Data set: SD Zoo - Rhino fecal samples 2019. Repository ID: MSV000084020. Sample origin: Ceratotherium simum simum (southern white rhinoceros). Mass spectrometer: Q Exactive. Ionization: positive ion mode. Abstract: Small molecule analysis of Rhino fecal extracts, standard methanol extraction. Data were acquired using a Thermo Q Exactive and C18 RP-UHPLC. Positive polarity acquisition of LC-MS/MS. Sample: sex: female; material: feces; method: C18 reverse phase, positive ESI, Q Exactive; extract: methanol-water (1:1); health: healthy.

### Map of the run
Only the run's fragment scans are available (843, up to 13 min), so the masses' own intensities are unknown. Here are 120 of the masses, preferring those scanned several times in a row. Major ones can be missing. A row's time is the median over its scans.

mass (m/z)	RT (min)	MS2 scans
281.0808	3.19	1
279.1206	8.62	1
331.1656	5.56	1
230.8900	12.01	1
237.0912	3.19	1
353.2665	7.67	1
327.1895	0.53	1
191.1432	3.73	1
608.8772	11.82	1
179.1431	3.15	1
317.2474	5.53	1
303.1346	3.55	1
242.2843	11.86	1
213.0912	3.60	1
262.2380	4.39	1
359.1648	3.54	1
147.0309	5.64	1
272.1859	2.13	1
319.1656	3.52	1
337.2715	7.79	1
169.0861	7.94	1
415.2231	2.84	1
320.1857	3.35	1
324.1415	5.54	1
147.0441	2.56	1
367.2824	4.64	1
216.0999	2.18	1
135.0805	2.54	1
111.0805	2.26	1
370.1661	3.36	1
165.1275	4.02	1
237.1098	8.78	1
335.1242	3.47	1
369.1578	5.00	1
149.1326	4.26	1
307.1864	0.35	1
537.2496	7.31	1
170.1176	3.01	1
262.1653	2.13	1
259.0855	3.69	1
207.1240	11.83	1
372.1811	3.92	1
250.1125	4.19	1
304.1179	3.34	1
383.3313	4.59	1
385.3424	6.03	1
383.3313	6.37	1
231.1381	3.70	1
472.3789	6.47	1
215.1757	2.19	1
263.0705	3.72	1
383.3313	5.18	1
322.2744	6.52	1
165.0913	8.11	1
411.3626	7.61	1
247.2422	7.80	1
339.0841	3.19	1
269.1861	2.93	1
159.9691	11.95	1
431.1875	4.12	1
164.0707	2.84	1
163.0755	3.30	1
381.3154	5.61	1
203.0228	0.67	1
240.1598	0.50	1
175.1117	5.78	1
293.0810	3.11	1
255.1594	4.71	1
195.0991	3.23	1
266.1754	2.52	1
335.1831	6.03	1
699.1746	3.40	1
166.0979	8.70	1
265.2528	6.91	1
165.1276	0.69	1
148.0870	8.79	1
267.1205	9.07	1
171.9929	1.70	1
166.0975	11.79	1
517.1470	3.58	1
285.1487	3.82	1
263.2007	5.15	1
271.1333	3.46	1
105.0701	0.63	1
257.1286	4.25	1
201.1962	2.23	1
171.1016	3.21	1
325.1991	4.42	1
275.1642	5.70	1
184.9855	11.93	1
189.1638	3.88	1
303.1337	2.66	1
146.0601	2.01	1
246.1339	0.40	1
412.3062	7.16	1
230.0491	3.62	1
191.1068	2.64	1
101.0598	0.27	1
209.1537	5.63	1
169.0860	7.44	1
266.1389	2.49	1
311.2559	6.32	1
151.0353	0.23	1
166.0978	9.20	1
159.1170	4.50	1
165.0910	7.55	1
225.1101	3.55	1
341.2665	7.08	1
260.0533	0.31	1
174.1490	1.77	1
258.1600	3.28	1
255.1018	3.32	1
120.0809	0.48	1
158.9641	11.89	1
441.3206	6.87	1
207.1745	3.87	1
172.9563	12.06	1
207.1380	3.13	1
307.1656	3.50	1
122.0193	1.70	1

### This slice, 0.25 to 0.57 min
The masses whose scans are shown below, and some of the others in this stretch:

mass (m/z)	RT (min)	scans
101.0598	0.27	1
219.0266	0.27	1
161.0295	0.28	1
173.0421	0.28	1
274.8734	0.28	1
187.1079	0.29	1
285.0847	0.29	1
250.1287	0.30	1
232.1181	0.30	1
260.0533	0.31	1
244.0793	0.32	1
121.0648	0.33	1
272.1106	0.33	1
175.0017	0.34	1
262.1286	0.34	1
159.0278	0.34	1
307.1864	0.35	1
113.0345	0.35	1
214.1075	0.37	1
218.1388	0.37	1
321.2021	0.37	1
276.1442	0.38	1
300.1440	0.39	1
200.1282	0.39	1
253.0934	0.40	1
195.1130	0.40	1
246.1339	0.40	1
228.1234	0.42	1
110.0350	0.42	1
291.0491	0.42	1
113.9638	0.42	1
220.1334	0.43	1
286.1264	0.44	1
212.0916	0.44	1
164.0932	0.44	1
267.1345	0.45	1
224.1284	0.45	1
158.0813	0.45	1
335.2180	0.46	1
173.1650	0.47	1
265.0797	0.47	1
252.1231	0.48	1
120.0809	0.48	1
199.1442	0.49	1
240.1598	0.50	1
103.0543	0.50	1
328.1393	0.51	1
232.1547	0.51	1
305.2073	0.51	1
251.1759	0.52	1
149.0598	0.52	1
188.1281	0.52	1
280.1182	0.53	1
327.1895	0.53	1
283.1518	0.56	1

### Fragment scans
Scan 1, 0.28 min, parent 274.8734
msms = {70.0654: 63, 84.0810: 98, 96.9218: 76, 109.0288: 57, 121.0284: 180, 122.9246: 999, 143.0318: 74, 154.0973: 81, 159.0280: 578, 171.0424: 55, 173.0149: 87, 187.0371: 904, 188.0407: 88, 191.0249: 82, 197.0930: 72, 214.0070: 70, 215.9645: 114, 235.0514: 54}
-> Small ions: 70.0654 C4H8N+.

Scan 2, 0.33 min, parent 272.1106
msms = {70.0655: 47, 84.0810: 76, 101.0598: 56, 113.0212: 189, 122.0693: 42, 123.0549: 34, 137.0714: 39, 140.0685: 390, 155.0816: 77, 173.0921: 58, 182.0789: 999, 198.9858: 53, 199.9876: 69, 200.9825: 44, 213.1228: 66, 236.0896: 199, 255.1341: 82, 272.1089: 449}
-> Composition C10H19NNaO6+; not identified further.
Peaks: 70.0655 = C4H8N+; 84.0810 = C5H10N+; 101.0598 = C5H9O2+; 113.0212 = C3H6NaO3+; 140.0685 = C5H11NNaO2+; 182.0789 = C7H13NNaO3+ loss of C3H6O3; 272.1089 = C10H19NNaO6+ precursor

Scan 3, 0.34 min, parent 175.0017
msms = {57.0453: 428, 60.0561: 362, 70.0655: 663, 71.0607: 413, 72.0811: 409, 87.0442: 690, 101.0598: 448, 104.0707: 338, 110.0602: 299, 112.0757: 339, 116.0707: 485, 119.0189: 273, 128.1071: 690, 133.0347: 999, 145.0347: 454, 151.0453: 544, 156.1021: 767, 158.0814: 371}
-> No annotation.

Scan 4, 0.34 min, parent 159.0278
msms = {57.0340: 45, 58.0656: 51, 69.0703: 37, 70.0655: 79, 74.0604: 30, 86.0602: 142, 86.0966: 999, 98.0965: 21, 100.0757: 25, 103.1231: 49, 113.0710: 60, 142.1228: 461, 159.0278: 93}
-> Composition C5H4N4NaO+; not identified further. Another ion of the same compound would help confirm this. Some main peaks are unassigned, so the spectrum may be mixed.

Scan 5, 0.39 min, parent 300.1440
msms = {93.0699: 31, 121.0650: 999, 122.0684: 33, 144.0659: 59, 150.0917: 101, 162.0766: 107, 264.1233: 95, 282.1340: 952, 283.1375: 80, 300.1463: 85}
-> Likely formula C14H21NO6 ([M+H]+, ion C14H22NO6+).
Peaks: 121.0650 = C8H9O+; 144.0659 = C6H10NO3+; 150.0917 = C9H12NO+; 162.0766 = C6H12NO4+; 264.1233 = C14H18NO4+ loss of 2 H2O; 282.1340 = C14H20NO5+ loss of H2O; 300.1463 = C14H22NO6+ precursor
Chance of each structure for C14H21NO6 [M+H]+: Oc1ccc(CCNCC2(O)OCC(O)C(O)C2O)cc1 (in silico) 6%; OCC1OC(O)(CNCCc2ccc(O)cc2)C(O)C1O (in silico) 5%; not listed 89%

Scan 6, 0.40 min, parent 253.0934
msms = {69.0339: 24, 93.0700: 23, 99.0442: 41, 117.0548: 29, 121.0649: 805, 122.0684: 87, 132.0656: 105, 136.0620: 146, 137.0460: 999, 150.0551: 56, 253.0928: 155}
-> Tentatively Deoxyinosine, O=c1[nH]cnc2c1ncn2C1CC(O)C(CO)O1 or a related isomer (C10H12N4O4, [M+H]+).
Peaks: 99.0442 = C5H7O2+; 121.0649 = C8H9O+; 132.0656 = C5H10NO3+; 137.0460 = C5H5N4O+; 150.0551 = C8H8NO2+; 253.0928 = C10H13N4O4+ precursor
Chance of each structure for C10H12N4O4 [M+H]+: Deoxyinosine, O=c1[nH]cnc2c1ncn2C1CC(O)C(CO)O1 20%; not listed 80%

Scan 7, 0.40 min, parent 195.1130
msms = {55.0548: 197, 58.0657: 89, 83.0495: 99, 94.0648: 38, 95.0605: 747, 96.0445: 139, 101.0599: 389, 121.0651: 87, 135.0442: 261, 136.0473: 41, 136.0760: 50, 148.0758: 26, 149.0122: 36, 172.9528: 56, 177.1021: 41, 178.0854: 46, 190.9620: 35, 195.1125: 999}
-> Composition C10H15N2O2+; not identified further.
Peaks: 55.0548 = C4H7+; 58.0657 = C3H8N+; 83.0495 = C5H7O+; 94.0648 = C6H8N+; 95.0605 = C5H7N2+; 96.0445 = C5H6NO+ loss of C5H9NO; 101.0599 = C5H9O2+ loss of C5H6N2; 121.0651 = C8H9O+ loss of C2H6N2O; 135.0442 = C8H7O2+ loss of C2H8N2; 136.0760 = C8H10NO+ loss of C2H5NO; 177.1021 = C10H13N2O+ loss of H2O; 195.1125 = C10H15N2O2+ precursor

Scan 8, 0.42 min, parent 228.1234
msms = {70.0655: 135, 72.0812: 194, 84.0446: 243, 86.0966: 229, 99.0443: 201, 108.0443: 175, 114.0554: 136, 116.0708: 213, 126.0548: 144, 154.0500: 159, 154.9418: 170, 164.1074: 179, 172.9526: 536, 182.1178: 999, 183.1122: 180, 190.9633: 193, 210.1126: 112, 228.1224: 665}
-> Likely formula C11H17NO4 ([M+H]+, ion C11H18NO4+).
Peaks: 70.0655 = C4H8N+; 72.0812 = C4H10N+; 84.0446 = C4H6NO+; 86.0966 = C5H12N+; 99.0443 = C5H7O2+; 108.0443 = C6H6NO+; 114.0554 = C5H8NO2+; 116.0708 = C5H10NO2+; 126.0548 = C6H8NO2+; 154.0500 = C7H8NO3+ loss of C4H10O; 164.1074 = C10H14NO+ loss of CH2O2 + H2O; 182.1178 = C10H16NO2+ loss of CH2O2; 210.1126 = C11H16NO3+ loss of H2O; 228.1224 = C11H18NO4+ precursor
Chance of each structure for C11H17NO4 [M+H]+: CCC(C)C(NC(=O)C=CC(C)=O)C(=O)O (in silico) 13%; CC(=O)C=CC(=O)NC(CC(C)C)C(=O)O (in silico) 3%; not listed 84%

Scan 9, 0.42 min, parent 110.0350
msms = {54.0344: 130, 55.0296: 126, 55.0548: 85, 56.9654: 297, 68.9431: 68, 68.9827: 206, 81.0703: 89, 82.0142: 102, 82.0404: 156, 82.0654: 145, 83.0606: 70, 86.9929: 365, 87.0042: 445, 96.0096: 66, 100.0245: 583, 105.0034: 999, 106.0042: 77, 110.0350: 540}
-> Composition C4H4N3O+; not identified further. Possibly formed in the source. Some main peaks are unassigned, so the spectrum may be mixed.

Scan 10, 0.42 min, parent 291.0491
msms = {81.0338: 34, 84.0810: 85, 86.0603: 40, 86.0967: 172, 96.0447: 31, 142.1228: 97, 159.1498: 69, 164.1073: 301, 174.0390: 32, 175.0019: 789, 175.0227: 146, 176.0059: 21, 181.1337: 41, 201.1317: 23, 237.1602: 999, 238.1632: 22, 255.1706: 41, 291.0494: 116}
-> Comes out with scan 6, and the two masses fit one molecule, C10H12N4O4, as [M+H]+ there and [M+K]+ here. The ion is then C10H12KN4O4+.

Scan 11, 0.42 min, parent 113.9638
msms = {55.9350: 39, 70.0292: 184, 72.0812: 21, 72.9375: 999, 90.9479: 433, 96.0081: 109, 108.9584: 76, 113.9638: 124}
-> Reads as iron adduct ion (FeC2H4NO+).

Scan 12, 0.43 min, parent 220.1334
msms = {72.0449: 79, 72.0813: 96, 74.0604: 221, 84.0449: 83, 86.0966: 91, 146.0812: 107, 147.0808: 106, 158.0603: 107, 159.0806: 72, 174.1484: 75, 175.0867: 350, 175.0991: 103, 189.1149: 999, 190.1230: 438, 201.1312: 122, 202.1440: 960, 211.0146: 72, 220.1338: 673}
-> Best ion formula, uncertain: C13H18NO2+.
Peaks: 72.0449 = C3H6NO+; 72.0813 = C4H10N+; 74.0604 = C3H8NO+; 84.0449 = C4H6NO+; 86.0966 = C5H12N+; 147.0808 = C10H11O+ loss of C3H7NO; 158.0603 = C10H8NO+; 159.0806 = C11H11O+ loss of C2H7NO; 175.0991 = C11H13NO+•; 189.1149 = C12H15NO+•; 190.1230 = C12H16NO+ loss of CH2O; 220.1338 = C13H18NO2+ precursor

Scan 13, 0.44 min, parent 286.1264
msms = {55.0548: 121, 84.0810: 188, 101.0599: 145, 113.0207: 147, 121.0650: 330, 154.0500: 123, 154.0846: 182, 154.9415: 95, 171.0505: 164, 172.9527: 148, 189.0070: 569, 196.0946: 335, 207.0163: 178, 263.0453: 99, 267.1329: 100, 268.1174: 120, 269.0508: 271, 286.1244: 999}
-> Neutral losses: C5H8O4 to 154.0846. Small ions: 121.0650 C8H9O+, 101.0599 C5H9O2+, 84.0810 C5H10N+. Often a marker: 84.0810 (lysine or pipecolate immonium); isomers are possible.

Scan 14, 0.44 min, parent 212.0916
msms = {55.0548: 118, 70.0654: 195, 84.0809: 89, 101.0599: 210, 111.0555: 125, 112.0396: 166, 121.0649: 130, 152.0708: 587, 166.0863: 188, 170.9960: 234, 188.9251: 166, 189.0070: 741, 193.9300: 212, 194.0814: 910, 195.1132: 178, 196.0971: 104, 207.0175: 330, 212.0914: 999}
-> Likely formula C10H13NO4 ([M+H]+, ion C10H14NO4+). This scan alone may not settle the call.
Peaks: 55.0548 = C4H7+; 70.0654 = C4H8N+; 84.0809 = C5H10N+; 101.0599 = C5H9O2+; 112.0396 = C5H6NO2+; 121.0649 = C8H9O+ loss of C2H5NO3; 152.0708 = C8H10NO2+ loss of C2H4O2; 166.0863 = C9H12NO2+ loss of CH2O2; 194.0814 = C10H12NO3+ loss of H2O; 212.0914 = C10H14NO4+ precursor

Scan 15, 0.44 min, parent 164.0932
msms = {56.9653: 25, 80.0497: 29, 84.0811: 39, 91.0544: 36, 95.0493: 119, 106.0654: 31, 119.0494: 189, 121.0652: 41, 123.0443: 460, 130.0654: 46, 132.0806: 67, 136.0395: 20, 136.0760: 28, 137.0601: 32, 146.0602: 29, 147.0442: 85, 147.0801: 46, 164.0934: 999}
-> Best ion formula, uncertain: C7H10N5+.

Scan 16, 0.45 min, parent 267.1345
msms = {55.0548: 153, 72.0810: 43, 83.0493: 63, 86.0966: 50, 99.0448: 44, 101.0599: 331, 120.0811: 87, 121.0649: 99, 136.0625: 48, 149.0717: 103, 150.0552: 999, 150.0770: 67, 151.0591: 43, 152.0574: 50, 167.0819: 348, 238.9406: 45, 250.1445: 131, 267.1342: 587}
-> Best ion formula, uncertain: C13H19N2O4+. Another ion of the same compound would help confirm this.
Peaks: 55.0548 = C4H7+; 72.0810 = C4H10N+; 83.0493 = C5H7O+; 86.0966 = C5H12N+; 99.0448 = C5H7O2+; 101.0599 = C5H9O2+; 120.0811 = C8H10N+; 121.0649 = C8H9O+; 149.0717 = C8H9N2O+; 150.0552 = C8H8NO2+; 150.0770 = C5H12NO4+; 167.0819 = C8H11N2O2+; 267.1342 = C13H19N2O4+ precursor

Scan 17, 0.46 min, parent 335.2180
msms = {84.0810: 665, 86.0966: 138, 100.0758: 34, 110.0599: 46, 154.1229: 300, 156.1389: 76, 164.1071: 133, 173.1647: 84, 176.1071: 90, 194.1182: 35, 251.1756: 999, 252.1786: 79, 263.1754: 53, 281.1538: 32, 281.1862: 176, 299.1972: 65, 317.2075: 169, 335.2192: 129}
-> Likely formula C15H30N2O6 ([M+H]+, ion C15H31N2O6+).
Peaks: 84.0810 = C5H10N+; 86.0966 = C5H12N+; 110.0599 = C6H8NO+; 154.1229 = C9H16NO+; 156.1389 = C9H18NO+; 164.1071 = C10H14NO+; 173.1647 = C9H21N2O+; 176.1071 = C11H14NO+; 251.1756 = C14H23N2O2+; 263.1754 = C15H23N2O2+; 281.1862 = C15H25N2O3+ loss of 3 H2O; 299.1972 = C15H27N2O4+ loss of 2 H2O; 317.2075 = C15H29N2O5+ loss of H2O; 335.2192 = C15H31N2O6+ precursor
Chance of each structure for C15H30N2O6 [M+H]+: CCCC(=O)NCCCCCNCC(=O)C(O)C(O)C(O)CO (in silico) 11%; not listed 89%

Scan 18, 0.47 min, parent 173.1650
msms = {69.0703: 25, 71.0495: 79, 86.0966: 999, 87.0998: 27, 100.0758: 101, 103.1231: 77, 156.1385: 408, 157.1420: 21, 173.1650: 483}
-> Likely formula C9H20N2O ([M+H]+, ion C9H21N2O+).
Peaks: 71.0495 = C4H7O+; 86.0966 = C5H12N+ loss of C4H9NO; 100.0758 = C5H10NO+ loss of C4H11N; 103.1231 = C5H15N2+ loss of C4H6O; 156.1385 = C9H18NO+ loss of NH3; 173.1650 = C9H21N2O+ precursor
Chance of each structure for C9H20N2O [M+H]+: N-(5-aminopentyl)butanamide, CCCC(=O)NCCCCCN (in silico) 11%; N-(5-aminopentyl)-2-methylpropanamide, CC(C)C(=O)NCCCCCN 5%; not listed 84%

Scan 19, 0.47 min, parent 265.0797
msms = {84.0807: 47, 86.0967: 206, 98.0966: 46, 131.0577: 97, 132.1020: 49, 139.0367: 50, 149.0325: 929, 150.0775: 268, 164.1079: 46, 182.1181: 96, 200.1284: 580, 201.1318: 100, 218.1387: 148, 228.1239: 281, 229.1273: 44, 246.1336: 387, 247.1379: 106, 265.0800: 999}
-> Likely Thymidine, Cc1cn(C2CC(O)C(CO)O2)c(=O)[nH]c1=O (C10H14N2O5, [M+Na]+).

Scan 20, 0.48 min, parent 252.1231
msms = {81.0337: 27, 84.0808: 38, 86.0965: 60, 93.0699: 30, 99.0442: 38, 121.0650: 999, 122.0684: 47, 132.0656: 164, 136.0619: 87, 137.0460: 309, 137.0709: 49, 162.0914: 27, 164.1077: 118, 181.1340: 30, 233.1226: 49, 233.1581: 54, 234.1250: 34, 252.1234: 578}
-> Best ion formula, uncertain: C13H18NO4+. Another ion of the same compound would help confirm this.
Peaks: 86.0965 = C5H12N+; 121.0650 = C8H9O+; 132.0656 = C5H10NO3+; 164.1077 = C10H14NO+ loss of C3H4O3; 252.1234 = C13H18NO4+ precursor

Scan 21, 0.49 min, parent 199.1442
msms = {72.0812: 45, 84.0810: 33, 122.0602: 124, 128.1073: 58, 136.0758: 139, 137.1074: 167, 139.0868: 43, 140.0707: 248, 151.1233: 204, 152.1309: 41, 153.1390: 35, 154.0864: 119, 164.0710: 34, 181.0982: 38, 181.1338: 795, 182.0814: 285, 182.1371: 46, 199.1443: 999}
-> Likely formula C10H18N2O2 ([M+H]+, ion C10H19N2O2+).
Peaks: 72.0812 = C4H10N+; 84.0810 = C5H10N+; 122.0602 = C7H8NO+; 128.1073 = C7H14NO+ loss of C3H5NO; 136.0758 = C8H10NO+; 137.1074 = C8H13N2+ loss of C2H6O2; 139.0868 = C7H11N2O+ loss of C3H8O; 140.0707 = C7H10NO2+ loss of C3H9N; 151.1233 = C9H15N2+ loss of CH4O2; 153.1390 = C9H17N2+ loss of CH2O2; 154.0864 = C8H12NO2+ loss of C2H7N; 181.1338 = C10H17N2O+ loss of H2O; 199.1443 = C10H19N2O2+ precursor
Chance of each structure for C10H15NO2 [M+NH4]+: Etilefrine, CCNCC(O)c1cccc(O)c1 10%; not listed 90%

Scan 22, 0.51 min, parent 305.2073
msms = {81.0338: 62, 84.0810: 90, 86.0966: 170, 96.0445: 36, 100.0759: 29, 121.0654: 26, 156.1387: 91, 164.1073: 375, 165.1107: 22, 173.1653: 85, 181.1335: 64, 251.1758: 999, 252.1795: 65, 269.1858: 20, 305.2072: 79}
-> Best ion formula, uncertain: C14H29N2O5+. Another ion of the same compound would help confirm this.
Peaks: 81.0338 = C5H5O+; 84.0810 = C5H10N+; 86.0966 = C5H12N+; 156.1387 = C9H18NO+; 164.1073 = C10H14NO+; 173.1653 = C9H21N2O+; 251.1758 = C14H23N2O2+ loss of 3 H2O; 305.2072 = C14H29N2O5+ precursor

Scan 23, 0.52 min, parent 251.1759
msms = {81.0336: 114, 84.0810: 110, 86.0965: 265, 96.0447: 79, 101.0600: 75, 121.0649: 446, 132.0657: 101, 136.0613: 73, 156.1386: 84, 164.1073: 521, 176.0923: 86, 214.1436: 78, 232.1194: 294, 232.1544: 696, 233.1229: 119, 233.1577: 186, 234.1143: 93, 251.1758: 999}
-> Best ion formula, uncertain: C14H23N2O2+. Another ion of the same compound would help confirm this.

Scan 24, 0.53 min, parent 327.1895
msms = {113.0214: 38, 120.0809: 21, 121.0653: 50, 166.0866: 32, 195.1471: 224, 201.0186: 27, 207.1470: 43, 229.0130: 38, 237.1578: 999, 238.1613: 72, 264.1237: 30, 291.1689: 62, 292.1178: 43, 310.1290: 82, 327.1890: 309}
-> Neutral losses: C5H8O4 to 195.1471. Small ions: 121.0653 C8H9O+.

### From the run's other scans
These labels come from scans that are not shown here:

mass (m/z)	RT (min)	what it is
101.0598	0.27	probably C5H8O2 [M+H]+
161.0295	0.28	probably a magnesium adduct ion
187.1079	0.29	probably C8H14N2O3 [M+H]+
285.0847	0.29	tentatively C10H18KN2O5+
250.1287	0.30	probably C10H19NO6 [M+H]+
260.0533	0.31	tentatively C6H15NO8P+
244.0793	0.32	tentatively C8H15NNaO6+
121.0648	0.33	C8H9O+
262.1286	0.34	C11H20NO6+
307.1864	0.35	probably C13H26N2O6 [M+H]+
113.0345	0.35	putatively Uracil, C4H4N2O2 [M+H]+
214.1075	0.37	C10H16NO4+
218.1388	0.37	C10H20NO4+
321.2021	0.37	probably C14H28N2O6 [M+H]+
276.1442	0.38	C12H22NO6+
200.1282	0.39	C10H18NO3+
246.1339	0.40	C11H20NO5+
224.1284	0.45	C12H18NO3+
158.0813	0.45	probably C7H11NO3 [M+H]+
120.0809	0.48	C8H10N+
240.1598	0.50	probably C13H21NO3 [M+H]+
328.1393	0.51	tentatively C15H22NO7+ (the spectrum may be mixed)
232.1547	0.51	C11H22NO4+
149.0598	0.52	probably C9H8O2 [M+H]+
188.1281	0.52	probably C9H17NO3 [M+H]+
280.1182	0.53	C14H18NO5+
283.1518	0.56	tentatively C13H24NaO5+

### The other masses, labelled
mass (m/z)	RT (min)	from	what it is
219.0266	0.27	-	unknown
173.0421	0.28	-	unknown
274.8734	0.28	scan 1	unknown
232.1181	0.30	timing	probably [M+H-H2O]+ of the molecule that gives 250.1287 (C10H19NO6)
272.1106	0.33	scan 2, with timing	probably [M+Na]+ of the molecule that gives 250.1287 (C10H19NO6)
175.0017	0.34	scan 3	unknown
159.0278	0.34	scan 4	probably C5H4N4NaO+ (the spectrum may be mixed)
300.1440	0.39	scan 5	probably C14H21NO6 [M+H]+
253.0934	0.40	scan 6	tentatively Deoxyinosine or an isomer, C10H12N4O4 [M+H]+
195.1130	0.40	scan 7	C10H15N2O2+
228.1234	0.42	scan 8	probably C11H17NO4 [M+H]+
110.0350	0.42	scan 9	probably C4H4N3O+ (the spectrum may be mixed)
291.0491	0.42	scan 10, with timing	probably [M+K]+ of the molecule that gives 253.0934 (tentatively Deoxyinosine or an isomer)
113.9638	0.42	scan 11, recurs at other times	probably an iron adduct ion (perhaps background, or a peak's tail)
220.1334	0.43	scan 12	tentatively C13H18NO2+
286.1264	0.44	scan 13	unknown
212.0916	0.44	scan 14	probably C10H13NO4 [M+H]+
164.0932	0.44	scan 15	tentatively C7H10N5+
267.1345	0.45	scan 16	tentatively C13H19N2O4+
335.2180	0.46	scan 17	probably C15H30N2O6 [M+H]+
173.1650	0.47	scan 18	probably C9H20N2O [M+H]+
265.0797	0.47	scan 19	likely Thymidine, C10H14N2O5 [M+Na]+
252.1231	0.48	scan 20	tentatively C13H18NO4+
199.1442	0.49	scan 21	probably C10H18N2O2 [M+H]+
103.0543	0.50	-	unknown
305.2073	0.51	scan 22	tentatively C14H29N2O5+
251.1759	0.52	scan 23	tentatively C14H23N2O2+
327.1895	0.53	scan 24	unknown

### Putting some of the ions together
- At 0.30 min, 3 masses probably come from one molecule, C10H19NO6: 250.1287 [M+H]+, 272.1106 [M+Na]+ and 232.1181 [M+H-H2O]+.
- At 0.40 min, 2 masses probably come from one molecule, tentatively Deoxyinosine or an isomer (C10H12N4O4): 253.0934 [M+H]+ and 291.0491 [M+K]+.